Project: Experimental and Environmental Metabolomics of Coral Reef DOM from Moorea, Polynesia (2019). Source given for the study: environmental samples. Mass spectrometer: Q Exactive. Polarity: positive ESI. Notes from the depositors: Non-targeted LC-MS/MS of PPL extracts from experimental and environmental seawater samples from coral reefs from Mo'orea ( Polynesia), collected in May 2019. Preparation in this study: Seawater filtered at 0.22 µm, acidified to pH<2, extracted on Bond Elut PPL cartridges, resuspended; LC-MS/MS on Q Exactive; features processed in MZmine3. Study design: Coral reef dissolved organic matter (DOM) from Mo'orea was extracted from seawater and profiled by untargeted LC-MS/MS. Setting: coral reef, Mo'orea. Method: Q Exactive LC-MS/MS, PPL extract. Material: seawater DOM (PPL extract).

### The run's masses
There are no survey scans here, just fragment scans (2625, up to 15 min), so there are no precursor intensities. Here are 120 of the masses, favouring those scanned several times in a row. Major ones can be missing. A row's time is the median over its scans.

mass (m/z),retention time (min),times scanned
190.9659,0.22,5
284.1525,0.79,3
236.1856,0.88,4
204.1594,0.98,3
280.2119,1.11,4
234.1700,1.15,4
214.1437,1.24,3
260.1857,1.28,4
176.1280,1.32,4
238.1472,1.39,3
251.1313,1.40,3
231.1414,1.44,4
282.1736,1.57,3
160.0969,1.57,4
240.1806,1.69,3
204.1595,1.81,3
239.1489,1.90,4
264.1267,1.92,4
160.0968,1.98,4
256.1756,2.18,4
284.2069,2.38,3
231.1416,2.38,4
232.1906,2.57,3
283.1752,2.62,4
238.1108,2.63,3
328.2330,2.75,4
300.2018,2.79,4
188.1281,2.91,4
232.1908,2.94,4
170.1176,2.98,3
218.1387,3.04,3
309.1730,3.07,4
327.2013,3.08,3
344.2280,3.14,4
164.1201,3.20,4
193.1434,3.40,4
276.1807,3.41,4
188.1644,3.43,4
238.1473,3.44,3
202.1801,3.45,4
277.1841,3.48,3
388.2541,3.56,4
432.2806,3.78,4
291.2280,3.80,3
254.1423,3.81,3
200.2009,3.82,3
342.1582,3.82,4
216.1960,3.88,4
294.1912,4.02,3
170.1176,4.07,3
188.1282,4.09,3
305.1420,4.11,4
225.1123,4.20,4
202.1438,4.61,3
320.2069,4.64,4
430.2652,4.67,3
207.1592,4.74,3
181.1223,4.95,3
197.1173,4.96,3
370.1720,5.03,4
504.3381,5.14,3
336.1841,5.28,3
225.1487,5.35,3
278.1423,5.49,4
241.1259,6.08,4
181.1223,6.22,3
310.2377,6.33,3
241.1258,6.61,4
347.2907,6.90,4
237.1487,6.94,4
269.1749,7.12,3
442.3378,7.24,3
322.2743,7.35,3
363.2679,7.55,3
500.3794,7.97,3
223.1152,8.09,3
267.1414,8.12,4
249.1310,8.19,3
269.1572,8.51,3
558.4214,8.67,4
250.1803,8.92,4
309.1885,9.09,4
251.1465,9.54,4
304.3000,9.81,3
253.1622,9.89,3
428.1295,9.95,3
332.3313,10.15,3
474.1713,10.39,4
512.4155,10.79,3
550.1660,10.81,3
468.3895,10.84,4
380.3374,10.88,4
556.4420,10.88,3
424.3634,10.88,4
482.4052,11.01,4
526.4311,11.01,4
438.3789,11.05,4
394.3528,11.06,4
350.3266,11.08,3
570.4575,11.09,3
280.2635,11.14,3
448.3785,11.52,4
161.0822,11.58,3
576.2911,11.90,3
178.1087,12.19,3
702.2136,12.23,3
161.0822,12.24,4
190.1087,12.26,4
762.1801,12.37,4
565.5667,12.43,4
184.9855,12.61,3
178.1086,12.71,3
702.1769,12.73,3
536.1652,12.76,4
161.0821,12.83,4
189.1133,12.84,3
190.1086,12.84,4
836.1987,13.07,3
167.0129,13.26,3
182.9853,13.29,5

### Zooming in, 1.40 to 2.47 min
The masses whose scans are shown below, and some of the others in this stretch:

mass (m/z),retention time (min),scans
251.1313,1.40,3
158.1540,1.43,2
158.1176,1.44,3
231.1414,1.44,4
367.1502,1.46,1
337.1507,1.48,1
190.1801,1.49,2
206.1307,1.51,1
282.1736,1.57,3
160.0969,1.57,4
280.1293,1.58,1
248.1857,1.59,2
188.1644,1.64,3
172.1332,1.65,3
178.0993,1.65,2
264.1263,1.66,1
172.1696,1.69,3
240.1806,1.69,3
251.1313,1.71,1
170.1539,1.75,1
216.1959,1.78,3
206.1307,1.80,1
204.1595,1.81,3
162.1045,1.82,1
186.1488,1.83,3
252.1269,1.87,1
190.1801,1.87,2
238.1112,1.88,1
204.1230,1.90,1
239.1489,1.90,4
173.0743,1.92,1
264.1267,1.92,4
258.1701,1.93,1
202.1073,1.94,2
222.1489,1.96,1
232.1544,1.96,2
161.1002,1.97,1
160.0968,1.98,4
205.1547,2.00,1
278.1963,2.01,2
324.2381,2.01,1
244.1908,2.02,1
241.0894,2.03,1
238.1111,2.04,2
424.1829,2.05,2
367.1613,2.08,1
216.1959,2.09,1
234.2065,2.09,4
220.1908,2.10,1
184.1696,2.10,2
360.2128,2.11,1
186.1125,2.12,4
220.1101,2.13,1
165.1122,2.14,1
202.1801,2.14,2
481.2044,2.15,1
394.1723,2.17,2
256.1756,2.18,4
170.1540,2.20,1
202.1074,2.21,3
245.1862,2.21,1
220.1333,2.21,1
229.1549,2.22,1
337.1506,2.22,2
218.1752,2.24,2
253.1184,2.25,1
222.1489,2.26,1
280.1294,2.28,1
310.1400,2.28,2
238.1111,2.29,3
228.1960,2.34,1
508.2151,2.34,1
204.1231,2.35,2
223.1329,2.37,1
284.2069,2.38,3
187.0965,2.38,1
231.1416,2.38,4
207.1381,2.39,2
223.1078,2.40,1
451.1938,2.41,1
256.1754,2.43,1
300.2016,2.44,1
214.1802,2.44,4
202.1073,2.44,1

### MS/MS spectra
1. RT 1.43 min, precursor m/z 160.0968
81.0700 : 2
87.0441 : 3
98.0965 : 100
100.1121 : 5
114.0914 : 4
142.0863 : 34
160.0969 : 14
Likely formula C7H13NO3 ([M+H]+, ion C7H14NO3+). Confidence 0.93.
Assigned peaks:
- 98.0965: C6H12N+ (CH2O3 lost)
- 114.0914: C6H12NO+ (CH2O2 lost)
- 142.0863: C7H12NO2+ (H2O lost)
- 160.0969: C7H14NO3+ (precursor)
Ranked candidates for C7H13NO3 [M+H]+:
- 7-amino-3-oxoheptanoic acid, NCCCCC(=O)CC(=O)O (0.10)
- not listed (0.90)

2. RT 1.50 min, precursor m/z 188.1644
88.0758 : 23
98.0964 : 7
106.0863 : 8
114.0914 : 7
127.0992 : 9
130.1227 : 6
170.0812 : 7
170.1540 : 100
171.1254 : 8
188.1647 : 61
Likely formula C10H21NO2 ([M+H]+, ion C10H22NO2+). Confidence 0.84.
Assigned peaks:
- 88.0758: C4H10NO+
- 98.0964: C6H12N+ (C4H10O2 lost)
- 106.0863: C4H12NO2+ (C6H10 lost)
- 114.0914: C6H12NO+ (C4H10O lost)
- 130.1227: C7H16NO+ (C3H6O lost)
- 170.1540: C10H20NO+ (H2O lost)
- 188.1647: C10H22NO2+ (precursor)

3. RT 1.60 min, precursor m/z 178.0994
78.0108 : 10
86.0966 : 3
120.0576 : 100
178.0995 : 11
Tentative composition C8H17ClNO+. Confidence 0.69.
Assigned peaks:
- 78.0108: C2H5ClN+
- 120.0576: C5H11ClN+ (C3H6O lost)
- 178.0995: C8H17ClNO+ (precursor)

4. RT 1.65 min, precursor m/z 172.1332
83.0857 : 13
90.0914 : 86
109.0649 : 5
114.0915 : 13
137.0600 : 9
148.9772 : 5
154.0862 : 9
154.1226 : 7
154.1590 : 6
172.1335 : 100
The ion is C9H18NO2+. Confidence 1.00.
Assigned peaks:
- 83.0857: C6H11+ (C3H7NO2 lost)
- 90.0914: C4H12NO+ (C5H6O lost)
- 109.0649: C7H9O+
- 114.0915: C6H12NO+ (C3H6O lost)
- 154.1226: C9H16NO+ (H2O lost)
- 172.1335: C9H18NO2+ (precursor)

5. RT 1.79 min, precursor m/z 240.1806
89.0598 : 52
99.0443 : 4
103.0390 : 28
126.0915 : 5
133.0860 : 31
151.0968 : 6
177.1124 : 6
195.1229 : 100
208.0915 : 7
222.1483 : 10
Likely formula C10H22O5 ([M+NH4]+, ion C10H26NO5+). Confidence 0.91. Class: Organooxygen compounds.
Assigned peaks:
- 89.0598: C4H9O2+
- 99.0443: C5H7O2+
- 103.0390: C4H7O3+
- 151.0968: C6H15O4+ (C4H11NO lost)
- 177.1124: C8H17O4+
- 195.1229: C8H19O5+ (C2H7N lost)
Ranked candidates for C10H22O5 [M+NH4]+:
- 3,6,9,12-Tetraoxatetradecan-1-ol, CCOCCOCCOCCOCCO (0.43)
- not listed (0.57)

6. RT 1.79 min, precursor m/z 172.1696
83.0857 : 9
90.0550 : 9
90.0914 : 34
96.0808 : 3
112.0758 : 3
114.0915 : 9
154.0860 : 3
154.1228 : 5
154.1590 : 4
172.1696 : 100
Likely formula C10H21NO ([M+H]+, ion C10H22NO+). Confidence 0.92.
Assigned peaks:
- 83.0857: C6H11+ (C4H11NO lost)
- 90.0914: C4H12NO+ (C6H10 lost)
- 114.0915: C6H12NO+ (C4H10 lost)
- 154.1590: C10H20N+ (H2O lost)
- 172.1696: C10H22NO+ (precursor)

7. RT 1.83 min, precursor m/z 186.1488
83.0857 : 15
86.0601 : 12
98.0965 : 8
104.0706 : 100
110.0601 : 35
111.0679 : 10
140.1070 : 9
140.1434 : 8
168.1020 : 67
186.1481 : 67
Likely formula C10H19NO2 ([M+H]+, ion C10H20NO2+). Confidence 0.94.
Assigned peaks:
- 83.0857: C6H11+
- 86.0601: C4H8NO+
- 98.0965: C6H12N+ (C4H8O2 lost)
- 104.0706: C4H10NO2+ (C6H10 lost)
- 140.1070: C8H14NO+ (C2H6O lost)
- 140.1434: C9H18N+ (CH2O2 lost)
- 186.1481: C10H20NO2+ (precursor)

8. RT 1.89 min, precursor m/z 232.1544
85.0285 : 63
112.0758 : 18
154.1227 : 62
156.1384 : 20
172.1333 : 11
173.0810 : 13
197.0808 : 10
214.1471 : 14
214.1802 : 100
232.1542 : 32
[M+H]+ of CAR 4:0, C11H21NO4 (rule-based lipid annotation). Branching and the place of the chain on the backbone are not determined.
Assigned peaks:
- 85.0285: C4H5O2+
- 112.0758: C6H10NO+
- 154.1227: C9H16NO+ (C2H6O3 lost)
- 156.1384: C9H18NO+ (C2H4O3 lost)
- 172.1333: C9H18NO2+ (C2H4O2 lost)
- 173.0810: C8H13O4+ (C3H9N lost)
- 232.1542: C11H22NO4+ (precursor)

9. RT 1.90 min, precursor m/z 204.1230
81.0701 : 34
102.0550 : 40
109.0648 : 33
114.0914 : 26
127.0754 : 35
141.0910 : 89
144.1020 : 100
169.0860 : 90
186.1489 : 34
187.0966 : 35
The ion is C9H18NO4+. Confidence 1.00.
Assigned peaks:
- 81.0701: C6H9+
- 109.0648: C7H9O+
- 127.0754: C7H11O2+ (C2H7NO2 lost)
- 141.0910: C8H13O2+ (CH5NO2 lost)
- 169.0860: C9H13O3+ (H2O + NH3 lost)
- 187.0966: C9H15O4+ (NH3 lost)

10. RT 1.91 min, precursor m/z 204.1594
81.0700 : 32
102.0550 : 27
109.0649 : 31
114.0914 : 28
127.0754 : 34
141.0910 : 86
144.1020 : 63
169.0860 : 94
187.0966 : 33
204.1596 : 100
Likely formula C10H21NO3 ([M+H]+, ion C10H22NO3+). Confidence 0.90.
Assigned peaks:
- 81.0700: C6H9+
- 102.0550: C4H8NO2+
- 109.0649: C7H9O+
- 114.0914: C6H12NO+ (C4H10O2 lost)
- 127.0754: C7H11O2+
- 141.0910: C8H13O2+
- 144.1020: C7H14NO2+ (C3H8O lost)
- 204.1596: C10H22NO3+ (precursor)

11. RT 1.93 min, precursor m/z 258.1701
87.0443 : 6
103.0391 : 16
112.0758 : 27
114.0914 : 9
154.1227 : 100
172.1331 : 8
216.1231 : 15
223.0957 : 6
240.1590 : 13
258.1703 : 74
The ion is C13H24NO4+. Confidence 0.95.
Assigned peaks:
- 87.0443: C4H7O2+
- 103.0391: C4H7O3+
- 112.0758: C6H10NO+
- 114.0914: C6H12NO+
- 154.1227: C9H16NO+
- 172.1331: C9H18NO2+ (C4H6O2 lost)
- 216.1231: C10H18NO4+ (C3H6 lost)
- 240.1590: C13H22NO3+ (H2O lost)
- 258.1703: C13H24NO4+ (precursor)

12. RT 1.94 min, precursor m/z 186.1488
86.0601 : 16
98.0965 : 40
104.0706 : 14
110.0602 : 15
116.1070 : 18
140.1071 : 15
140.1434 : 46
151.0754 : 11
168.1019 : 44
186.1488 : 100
Likely formula C10H19NO2 ([M+H]+, ion C10H20NO2+). Confidence 0.95.
Assigned peaks:
- 86.0601: C4H8NO+
- 98.0965: C6H12N+ (C4H8O2 lost)
- 104.0706: C4H10NO2+ (C6H10 lost)
- 116.1070: C6H14NO+ (C4H6O lost)
- 140.1071: C8H14NO+ (C2H6O lost)
- 140.1434: C9H18N+ (CH2O2 lost)
- 186.1488: C10H20NO2+ (precursor)

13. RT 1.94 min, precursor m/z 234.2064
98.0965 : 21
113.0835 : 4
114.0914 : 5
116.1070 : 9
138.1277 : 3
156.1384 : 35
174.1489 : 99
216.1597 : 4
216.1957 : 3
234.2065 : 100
The ion is C12H28NO3+. Confidence 1.00.
Assigned peaks:
- 98.0965: C6H12N+
- 114.0914: C6H12NO+
- 116.1070: C6H14NO+
- 156.1384: C9H18NO+
- 174.1489: C9H20NO2+ (C3H8O lost)
- 234.2065: C12H28NO3+ (precursor)

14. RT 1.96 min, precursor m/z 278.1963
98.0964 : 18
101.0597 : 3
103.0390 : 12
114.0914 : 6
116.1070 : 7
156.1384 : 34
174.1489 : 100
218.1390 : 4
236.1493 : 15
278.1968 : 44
The ion is C13H28NO5+. Confidence 0.97.
Assigned peaks:
- 98.0964: C6H12N+
- 103.0390: C4H7O3+
- 114.0914: C6H12NO+
- 116.1070: C6H14NO+
- 156.1384: C9H18NO+
- 174.1489: C9H20NO2+
- 236.1493: C10H22NO5+ (C3H6 lost)
- 278.1968: C13H28NO5+ (precursor)

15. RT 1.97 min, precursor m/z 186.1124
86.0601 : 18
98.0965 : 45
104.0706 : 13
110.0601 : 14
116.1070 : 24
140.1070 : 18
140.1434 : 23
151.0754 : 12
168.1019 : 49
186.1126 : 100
The ion is C9H16NO3+. Confidence 0.99.
Assigned peaks:
- 86.0601: C4H8NO+
- 98.0965: C6H12N+ (C3H4O3 lost)
- 104.0706: C4H10NO2+ (C5H6O lost)
- 110.0601: C6H8NO+ (C3H8O2 lost)
- 116.1070: C6H14NO+ (C3H2O2 lost)
- 140.1070: C8H14NO+ (CH2O2 lost)
- 151.0754: C9H11O2+ (H2O + NH3 lost)
- 168.1019: C9H14NO2+ (H2O lost)
- 186.1126: C9H16NO3+ (precursor)

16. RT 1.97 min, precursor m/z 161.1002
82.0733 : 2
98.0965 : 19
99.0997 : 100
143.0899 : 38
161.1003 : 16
The ion is C7H14NO3+. What was isolated is the M+1 isotope of that ion.

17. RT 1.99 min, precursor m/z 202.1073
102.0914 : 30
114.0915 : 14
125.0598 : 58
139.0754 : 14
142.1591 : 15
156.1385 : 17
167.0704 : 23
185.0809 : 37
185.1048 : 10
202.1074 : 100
The ion is C9H16NO4+. Confidence 1.00.
Assigned peaks:
- 125.0598: C7H9O2+ (C2H7NO2 lost)
- 139.0754: C8H11O2+ (CH5NO2 lost)
- 167.0704: C9H11O3+ (H2O + NH3 lost)
- 185.0809: C9H13O4+ (NH3 lost)
- 202.1074: C9H16NO4+ (precursor)

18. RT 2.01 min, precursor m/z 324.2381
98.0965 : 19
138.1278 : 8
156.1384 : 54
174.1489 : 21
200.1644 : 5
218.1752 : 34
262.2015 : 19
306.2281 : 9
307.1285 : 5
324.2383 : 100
The ion is C15H34NO6+. Confidence 0.95.
Assigned peaks:
- 98.0965: C6H12N+
- 138.1278: C9H16N+
- 156.1384: C9H18NO+
- 174.1489: C9H20NO2+
- 218.1752: C11H24NO3+
- 262.2015: C13H28NO4+ (C2H6O2 lost)
- 306.2281: C15H32NO5+ (H2O lost)
- 324.2383: C15H34NO6+ (precursor)

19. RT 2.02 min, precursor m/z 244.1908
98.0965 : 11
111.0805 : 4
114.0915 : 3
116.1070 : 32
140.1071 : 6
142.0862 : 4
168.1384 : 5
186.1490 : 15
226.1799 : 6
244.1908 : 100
The ion is C13H26NO3+. Confidence 0.99.
Assigned peaks:
- 98.0965: C6H12N+
- 111.0805: C7H11O+
- 114.0915: C6H12NO+
- 116.1070: C6H14NO+
- 140.1071: C8H14NO+
- 142.0862: C7H12NO2+
- 168.1384: C10H18NO+ (C3H8O2 lost)
- 186.1490: C10H20NO2+ (C3H6O lost)
- 226.1799: C13H24NO2+ (H2O lost)
- 244.1908: C13H26NO3+ (precursor)

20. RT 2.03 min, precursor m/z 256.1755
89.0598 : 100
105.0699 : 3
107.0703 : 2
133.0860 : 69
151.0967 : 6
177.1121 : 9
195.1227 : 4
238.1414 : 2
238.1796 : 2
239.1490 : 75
[M+NH4]+ of C10H22O6: pentaethylene glycol, OCCOCCOCCOCCOCCO. Confidence 0.91. Class: Organooxygen compounds.
Assigned peaks:
- 89.0598: C4H9O2+
- 133.0860: C6H13O3+
- 151.0967: C6H15O4+
- 177.1121: C8H17O4+
- 195.1227: C8H19O5+ (C2H7NO lost)
- 239.1490: C10H23O6+ (NH3 lost)
Ranked candidates for C10H22O6 [M+NH4]+:
- pentaethylene glycol, OCCOCCOCCOCCOCCO (0.91)
- not listed (0.09)

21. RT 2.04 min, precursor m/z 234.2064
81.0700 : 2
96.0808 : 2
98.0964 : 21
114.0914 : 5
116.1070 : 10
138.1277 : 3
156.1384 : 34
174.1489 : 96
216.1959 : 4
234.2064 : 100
The ion is C12H28NO3+. Confidence 1.00. Class: Organooxygen compounds.
Assigned peaks:
- 98.0964: C6H12N+
- 114.0914: C6H12NO+
- 116.1070: C6H14NO+
- 156.1384: C9H18NO+
- 174.1489: C9H20NO2+ (C3H8O lost)
- 234.2064: C12H28NO3+ (precursor)

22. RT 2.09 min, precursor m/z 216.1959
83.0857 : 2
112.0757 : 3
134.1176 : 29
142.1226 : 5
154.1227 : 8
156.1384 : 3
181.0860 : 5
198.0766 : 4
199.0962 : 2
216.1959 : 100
Likely formula C12H25NO2 ([M+H]+, ion C12H26NO2+). Confidence 0.93.
Assigned peaks:
- 83.0857: C6H11+
- 112.0757: C6H10NO+
- 134.1176: C6H16NO2+ (C6H10 lost)
- 142.1226: C8H16NO+ (C4H10O lost)
- 154.1227: C9H16NO+
- 156.1384: C9H18NO+ (C3H8O lost)
- 216.1959: C12H26NO2+ (precursor)

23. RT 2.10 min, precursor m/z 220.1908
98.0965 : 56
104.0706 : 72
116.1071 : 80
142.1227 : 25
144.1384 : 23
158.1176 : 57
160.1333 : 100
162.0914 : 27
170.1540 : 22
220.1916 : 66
Likely formula C11H25NO3 ([M+H]+, ion C11H26NO3+). Confidence 0.85.
Assigned peaks:
- 98.0965: C6H12N+
- 104.0706: C4H10NO2+
- 116.1071: C6H14NO+
- 142.1227: C8H16NO+
- 144.1384: C8H18NO+ (C3H8O2 lost)
- 158.1176: C8H16NO2+
- 160.1333: C8H18NO2+ (C3H8O lost)
- 170.1540: C10H20NO+
- 220.1916: C11H26NO3+ (precursor)

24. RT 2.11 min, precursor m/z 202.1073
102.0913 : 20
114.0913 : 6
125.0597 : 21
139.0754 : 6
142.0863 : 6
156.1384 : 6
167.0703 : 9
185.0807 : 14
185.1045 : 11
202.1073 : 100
The ion is C9H16NO4+. Confidence 1.00.
Assigned peaks:
- 125.0597: C7H9O2+ (C2H7NO2 lost)
- 139.0754: C8H11O2+ (CH5NO2 lost)
- 167.0703: C9H11O3+ (H2O + NH3 lost)
- 185.0807: C9H13O4+ (NH3 lost)
- 202.1073: C9H16NO4+ (precursor)

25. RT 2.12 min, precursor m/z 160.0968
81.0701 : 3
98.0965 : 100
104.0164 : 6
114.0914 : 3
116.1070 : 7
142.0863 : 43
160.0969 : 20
Likely formula C7H13NO3 ([M+H]+, ion C7H14NO3+). Confidence 0.93.
Assigned peaks:
- 98.0965: C6H12N+ (CH2O3 lost)
- 116.1070: C6H14NO+ (CO2 lost)
- 142.0863: C7H12NO2+ (H2O lost)
- 160.0969: C7H14NO3+ (precursor)
Ranked candidates for C7H13NO3 [M+H]+:
- 7-amino-3-oxoheptanoic acid, NCCCCC(=O)CC(=O)O (0.10)
- not listed (0.90)

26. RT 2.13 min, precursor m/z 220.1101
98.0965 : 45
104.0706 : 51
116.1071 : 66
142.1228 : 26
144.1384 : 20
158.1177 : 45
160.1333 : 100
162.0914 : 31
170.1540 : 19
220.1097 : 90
Small ions: 160.1333 C8H18NO2+, 158.1177 C8H16NO2+, 144.1384 C8H18NO+, 142.1228 C8H16NO+, 116.1071 C6H14NO+, 104.0706 C4H10NO2+, 98.0965 C6H12N+.

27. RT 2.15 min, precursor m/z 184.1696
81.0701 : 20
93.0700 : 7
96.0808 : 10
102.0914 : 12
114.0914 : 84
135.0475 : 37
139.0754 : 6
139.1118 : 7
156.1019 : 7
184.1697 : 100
The ion is C11H22NO+. Confidence 0.98.
Assigned peaks:
- 81.0701: C6H9+
- 93.0700: C7H9+
- 96.0808: C6H10N+ (C5H12O lost)
- 102.0914: C5H12NO+ (C6H10 lost)
- 114.0914: C6H12NO+ (C5H10 lost)
- 139.1118: C9H15O+ (C2H7N lost)
- 184.1697: C11H22NO+ (precursor)

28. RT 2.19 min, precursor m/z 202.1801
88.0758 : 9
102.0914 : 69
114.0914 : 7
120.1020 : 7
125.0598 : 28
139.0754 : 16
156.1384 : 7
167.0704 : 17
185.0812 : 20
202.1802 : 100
Appears at about the same time as scan 23, and together they fit one molecule, C11H25NO3, as [M+H]+ there and [M+H-H2O]+ here. So this ion is probably C11H24NO2+.
Assigned peaks:
- 156.1384: C9H18NO+ (C2H6O lost)
- 202.1802: C11H24NO2+ (precursor)

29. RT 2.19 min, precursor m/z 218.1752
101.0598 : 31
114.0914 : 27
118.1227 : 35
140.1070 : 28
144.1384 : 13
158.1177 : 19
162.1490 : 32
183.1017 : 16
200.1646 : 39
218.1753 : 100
The ion is C11H24NO3+. Confidence 0.97.
Assigned peaks:
- 101.0598: C5H9O2+
- 114.0914: C6H12NO+
- 118.1227: C6H16NO+
- 140.1070: C8H14NO+
- 144.1384: C8H18NO+ (C3H6O2 lost)
- 158.1177: C8H16NO2+ (C3H8O lost)
- 162.1490: C8H20NO2+ (C3H4O lost)
- 200.1646: C11H22NO2+ (H2O lost)
- 218.1753: C11H24NO3+ (precursor)

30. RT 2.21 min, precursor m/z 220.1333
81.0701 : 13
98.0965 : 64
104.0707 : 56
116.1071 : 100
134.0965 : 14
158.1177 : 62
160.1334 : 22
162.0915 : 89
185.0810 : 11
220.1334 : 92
The ion is C13H18NO2+. Confidence 0.96.
Assigned peaks:
- 81.0701: C6H9+
- 98.0965: C6H12N+
- 104.0707: C4H10NO2+
- 116.1071: C6H14NO+
- 134.0965: C9H12N+ (C4H6O2 lost)
- 162.0915: C10H12NO+ (C3H6O lost)
- 220.1334: C13H18NO2+ (precursor)

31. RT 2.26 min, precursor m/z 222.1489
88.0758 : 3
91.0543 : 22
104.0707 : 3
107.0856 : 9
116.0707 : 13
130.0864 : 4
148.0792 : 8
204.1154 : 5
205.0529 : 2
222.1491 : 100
The ion is C13H20NO2+. Confidence 0.99.
Assigned peaks:
- 88.0758: C4H10NO+
- 91.0543: C7H7+
- 104.0707: C4H10NO2+
- 107.0856: C8H11+
- 116.0707: C5H10NO2+
- 130.0864: C6H12NO2+ (C7H8 lost)
- 204.1154: C13H16O2+•
- 222.1491: C13H20NO2+ (precursor)

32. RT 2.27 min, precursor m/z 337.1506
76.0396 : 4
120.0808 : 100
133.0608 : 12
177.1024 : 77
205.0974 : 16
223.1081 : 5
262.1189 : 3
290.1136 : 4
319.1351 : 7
[M+H]+ of C15H20N4O5; a weak lead is NCC(=O)NC(Cc1ccccc1)C(=O)NCC(=O)NCC(=O)O or something close to it. Confidence 0.68.
Assigned peaks:
- 76.0396: C2H6NO2+
- 120.0808: C8H10N+
- 133.0608: C4H9N2O3+
- 177.1024: C10H13N2O+
- 205.0974: C11H13N2O2+
- 223.1081: C11H15N2O3+

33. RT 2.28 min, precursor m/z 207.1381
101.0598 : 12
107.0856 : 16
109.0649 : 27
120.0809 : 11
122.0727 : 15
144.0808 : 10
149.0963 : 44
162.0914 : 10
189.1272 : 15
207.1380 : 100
Precursor ion composition C13H19O2+; no structure assigned.
Assigned peaks:
- 101.0598: C5H9O2+
- 107.0856: C8H11+
- 109.0649: C7H9O+ (C6H10O lost)
- 122.0727: C8H10O+•
- 149.0963: C10H13O+ (C3H6O lost)
- 189.1272: C13H17O+ (H2O lost)
- 207.1380: C13H19O2+ (precursor)

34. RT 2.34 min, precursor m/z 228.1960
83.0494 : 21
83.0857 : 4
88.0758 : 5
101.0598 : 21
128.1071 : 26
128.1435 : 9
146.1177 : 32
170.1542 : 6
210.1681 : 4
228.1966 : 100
The ion is C13H26NO2+. Confidence 0.91.
Assigned peaks:
- 83.0494: C5H7O+
- 83.0857: C6H11+
- 88.0758: C4H10NO+
- 101.0598: C5H9O2+
- 128.1071: C7H14NO+
- 128.1435: C8H18N+
- 146.1177: C7H16NO2+ (C6H10 lost)
- 170.1542: C10H20NO+ (C3H6O lost)
- 228.1966: C13H26NO2+ (precursor)

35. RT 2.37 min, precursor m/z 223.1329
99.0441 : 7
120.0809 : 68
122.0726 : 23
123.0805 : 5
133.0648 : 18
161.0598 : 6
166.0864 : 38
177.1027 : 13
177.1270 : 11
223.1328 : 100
Losses from the precursor: CH2O2 to 177.1270. Small ions: 166.0864 C9H12NO2+, 123.0805 C8H11O+, 99.0441 C5H7O2+.

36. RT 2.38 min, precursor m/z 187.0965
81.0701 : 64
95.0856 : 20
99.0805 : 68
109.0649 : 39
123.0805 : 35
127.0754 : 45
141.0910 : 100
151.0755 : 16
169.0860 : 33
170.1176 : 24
Likely formula C9H14O4 ([M+H]+, ion C9H15O4+). Confidence 0.96.
Assigned peaks:
- 81.0701: C6H9+
- 95.0856: C7H11+ (C2H4O4 lost)
- 99.0805: C6H11O+ (C3H4O3 lost)
- 109.0649: C7H9O+ (C2H6O3 lost)
- 123.0805: C8H11O+ (CH2O2 + H2O lost)
- 127.0754: C7H11O2+ (C2H4O2 lost)
- 141.0910: C8H13O2+ (CH2O2 lost)
- 151.0755: C9H11O2+ (2 H2O lost)
- 169.0860: C9H13O3+ (H2O lost)

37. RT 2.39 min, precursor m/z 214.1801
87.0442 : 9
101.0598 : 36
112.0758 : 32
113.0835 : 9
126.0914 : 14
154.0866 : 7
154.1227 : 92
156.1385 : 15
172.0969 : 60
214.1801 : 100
The ion is C12H24NO2+. Confidence 0.99.
Assigned peaks:
- 87.0442: C4H7O2+
- 101.0598: C5H9O2+
- 112.0758: C6H10NO+
- 126.0914: C7H12NO+ (C5H12O lost)
- 154.1227: C9H16NO+ (C3H8O lost)
- 156.1385: C9H18NO+ (C3H6O lost)
- 214.1801: C12H24NO2+ (precursor)

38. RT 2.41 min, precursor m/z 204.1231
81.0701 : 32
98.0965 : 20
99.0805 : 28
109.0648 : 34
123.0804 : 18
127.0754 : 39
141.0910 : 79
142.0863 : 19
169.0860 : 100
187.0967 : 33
Comes out with scan 36, and the two masses fit one molecule, C9H14O4, as [M+H]+ there and [M+NH4]+ here. That would make the ion C9H18NO4+.
Assigned peaks:
- 81.0701: C6H9+
- 99.0805: C6H11O+
- 109.0648: C7H9O+
- 123.0804: C8H11O+
- 127.0754: C7H11O2+ (C2H7NO2 lost)
- 141.0910: C8H13O2+ (CH5NO2 lost)
- 169.0860: C9H13O3+ (H2O + NH3 lost)
- 187.0967: C9H15O4+ (NH3 lost)

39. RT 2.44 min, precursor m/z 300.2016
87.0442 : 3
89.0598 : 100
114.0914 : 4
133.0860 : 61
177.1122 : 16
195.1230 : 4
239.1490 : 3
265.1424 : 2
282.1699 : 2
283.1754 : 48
[M+NH4]+ of C12H26O7: Hexaethylene glycol, OCCOCCOCCOCCOCCOCCO. Confidence 0.95. Class: Organooxygen compounds.
Assigned peaks:
- 89.0598: C4H9O2+
- 133.0860: C6H13O3+
- 283.1754: C12H27O7+ (NH3 lost)
Ranked candidates for C12H26O7 [M+NH4]+:
- Hexaethylene glycol, OCCOCCOCCOCCOCCOCCO (0.95)
- not listed (0.05)

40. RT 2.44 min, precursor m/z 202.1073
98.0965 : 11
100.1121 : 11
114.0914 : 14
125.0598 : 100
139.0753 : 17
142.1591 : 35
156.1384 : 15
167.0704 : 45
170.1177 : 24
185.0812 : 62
The ion is C9H16NO4+. Confidence 1.00.
Assigned peaks:
- 125.0598: C7H9O2+ (C2H7NO2 lost)
- 139.0753: C8H11O2+ (CH5NO2 lost)
- 167.0704: C9H11O3+ (H2O + NH3 lost)
- 185.0812: C9H13O4+ (NH3 lost)

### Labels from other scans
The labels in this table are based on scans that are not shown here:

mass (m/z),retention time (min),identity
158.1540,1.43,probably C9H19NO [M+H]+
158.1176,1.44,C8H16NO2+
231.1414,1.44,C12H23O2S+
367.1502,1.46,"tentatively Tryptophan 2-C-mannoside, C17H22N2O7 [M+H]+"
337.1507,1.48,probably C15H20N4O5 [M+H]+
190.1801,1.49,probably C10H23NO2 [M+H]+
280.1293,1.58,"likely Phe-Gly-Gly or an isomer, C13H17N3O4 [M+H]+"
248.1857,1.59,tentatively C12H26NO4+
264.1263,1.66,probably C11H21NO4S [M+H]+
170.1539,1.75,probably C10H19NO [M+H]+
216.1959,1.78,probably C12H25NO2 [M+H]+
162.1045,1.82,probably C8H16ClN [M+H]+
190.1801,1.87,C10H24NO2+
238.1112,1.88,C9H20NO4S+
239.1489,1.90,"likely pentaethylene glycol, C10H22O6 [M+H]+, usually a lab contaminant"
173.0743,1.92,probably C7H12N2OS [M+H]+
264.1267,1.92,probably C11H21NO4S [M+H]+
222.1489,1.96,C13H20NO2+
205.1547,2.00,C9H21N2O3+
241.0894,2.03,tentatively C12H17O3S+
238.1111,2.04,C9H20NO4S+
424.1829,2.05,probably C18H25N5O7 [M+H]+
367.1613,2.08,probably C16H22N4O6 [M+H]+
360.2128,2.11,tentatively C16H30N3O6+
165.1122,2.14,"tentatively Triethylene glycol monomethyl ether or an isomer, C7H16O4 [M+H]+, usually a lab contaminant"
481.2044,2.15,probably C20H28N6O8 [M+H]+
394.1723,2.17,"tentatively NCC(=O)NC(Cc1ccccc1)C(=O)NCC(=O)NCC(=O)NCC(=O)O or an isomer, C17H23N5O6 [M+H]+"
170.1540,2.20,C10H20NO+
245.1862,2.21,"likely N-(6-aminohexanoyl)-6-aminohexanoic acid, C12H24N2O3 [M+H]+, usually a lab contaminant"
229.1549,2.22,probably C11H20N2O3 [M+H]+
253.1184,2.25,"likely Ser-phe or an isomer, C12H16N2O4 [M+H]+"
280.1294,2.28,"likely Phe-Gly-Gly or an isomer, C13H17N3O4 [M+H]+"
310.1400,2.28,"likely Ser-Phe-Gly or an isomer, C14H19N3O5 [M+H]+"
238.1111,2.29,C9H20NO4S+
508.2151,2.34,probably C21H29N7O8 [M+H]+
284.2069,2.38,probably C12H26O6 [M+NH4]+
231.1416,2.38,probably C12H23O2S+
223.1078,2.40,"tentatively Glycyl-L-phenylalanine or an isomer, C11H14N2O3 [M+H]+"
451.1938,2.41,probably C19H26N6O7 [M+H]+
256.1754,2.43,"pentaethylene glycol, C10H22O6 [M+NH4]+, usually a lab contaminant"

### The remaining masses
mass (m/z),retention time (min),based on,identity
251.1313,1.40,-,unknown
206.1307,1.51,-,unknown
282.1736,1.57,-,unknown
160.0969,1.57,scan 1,probably C7H13NO3 [M+H]+
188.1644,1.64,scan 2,probably C10H21NO2 [M+H]+
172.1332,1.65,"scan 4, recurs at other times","C9H18NO2+ (perhaps background, or a peak's tail)"
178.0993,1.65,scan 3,tentatively C8H17ClNO+
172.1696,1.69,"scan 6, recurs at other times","probably C10H21NO [M+H]+ (perhaps background, or a peak's tail)"
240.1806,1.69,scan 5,probably C10H22O5 [M+NH4]+
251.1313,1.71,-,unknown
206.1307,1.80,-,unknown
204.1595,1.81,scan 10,probably C10H21NO3 [M+H]+
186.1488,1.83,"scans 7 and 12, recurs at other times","probably C10H19NO2 [M+H]+ (perhaps background, or a peak's tail)"
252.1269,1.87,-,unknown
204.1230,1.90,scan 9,C9H18NO4+
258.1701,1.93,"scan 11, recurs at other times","C13H24NO4+ (perhaps background, or a peak's tail)"
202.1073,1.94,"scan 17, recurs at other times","C9H16NO4+ (perhaps background, or a peak's tail)"
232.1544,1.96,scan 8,"CAR 4:0, C11H21NO4 [M+H]+"
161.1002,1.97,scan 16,perhaps an isotope peak of C7H14NO3+
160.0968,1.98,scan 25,probably C7H13NO3 [M+H]+
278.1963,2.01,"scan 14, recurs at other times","C13H28NO5+ (perhaps background, or a peak's tail)"
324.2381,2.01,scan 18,C15H34NO6+
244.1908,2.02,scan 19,C13H26NO3+
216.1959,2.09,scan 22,probably C12H25NO2 [M+H]+
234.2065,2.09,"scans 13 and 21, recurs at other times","C12H28NO3+ (perhaps background, or a peak's tail)"
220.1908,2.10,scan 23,probably C11H25NO3 [M+H]+
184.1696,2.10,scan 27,C11H22NO+
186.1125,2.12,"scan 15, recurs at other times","C9H16NO3+ (perhaps background, or a peak's tail)"
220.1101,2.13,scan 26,unknown
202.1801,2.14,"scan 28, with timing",probably [M+H-H2O]+ of the molecule that gives 220.1908 (C11H25NO3)
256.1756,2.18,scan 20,"pentaethylene glycol, C10H22O6 [M+NH4]+, usually a lab contaminant"
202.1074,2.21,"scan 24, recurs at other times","C9H16NO4+ (perhaps background, or a peak's tail)"
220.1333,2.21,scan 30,C13H18NO2+
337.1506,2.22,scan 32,"tentatively NCC(=O)NC(Cc1ccccc1)C(=O)NCC(=O)NCC(=O)O or an isomer, C15H20N4O5 [M+H]+"
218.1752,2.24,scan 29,C11H24NO3+
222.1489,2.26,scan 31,C13H20NO2+
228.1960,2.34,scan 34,C13H26NO2+
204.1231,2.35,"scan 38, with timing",probably [M+NH4]+ of the molecule that gives 187.0965 (C9H14O4)
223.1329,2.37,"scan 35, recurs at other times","unknown (perhaps background, or a peak's tail)"
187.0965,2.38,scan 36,probably C9H14O4 [M+H]+
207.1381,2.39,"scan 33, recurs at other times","C13H19O2+ (perhaps background, or a peak's tail)"
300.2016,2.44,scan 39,"Hexaethylene glycol, C12H26O7 [M+NH4]+, usually a lab contaminant"
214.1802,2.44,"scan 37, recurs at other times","C12H24NO2+ (perhaps background, or a peak's tail)"
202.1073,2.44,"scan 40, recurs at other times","C9H16NO4+ (perhaps background, or a peak's tail)"

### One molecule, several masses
- At 2.10 min, 2 masses probably come from one molecule, C11H25NO3: 220.1908 [M+H]+ and 202.1801 [M+H-H2O]+.
- At 2.38 min, 2 masses probably come from one molecule, C9H14O4: 187.0965 [M+H]+ and 204.1231 [M+NH4]+.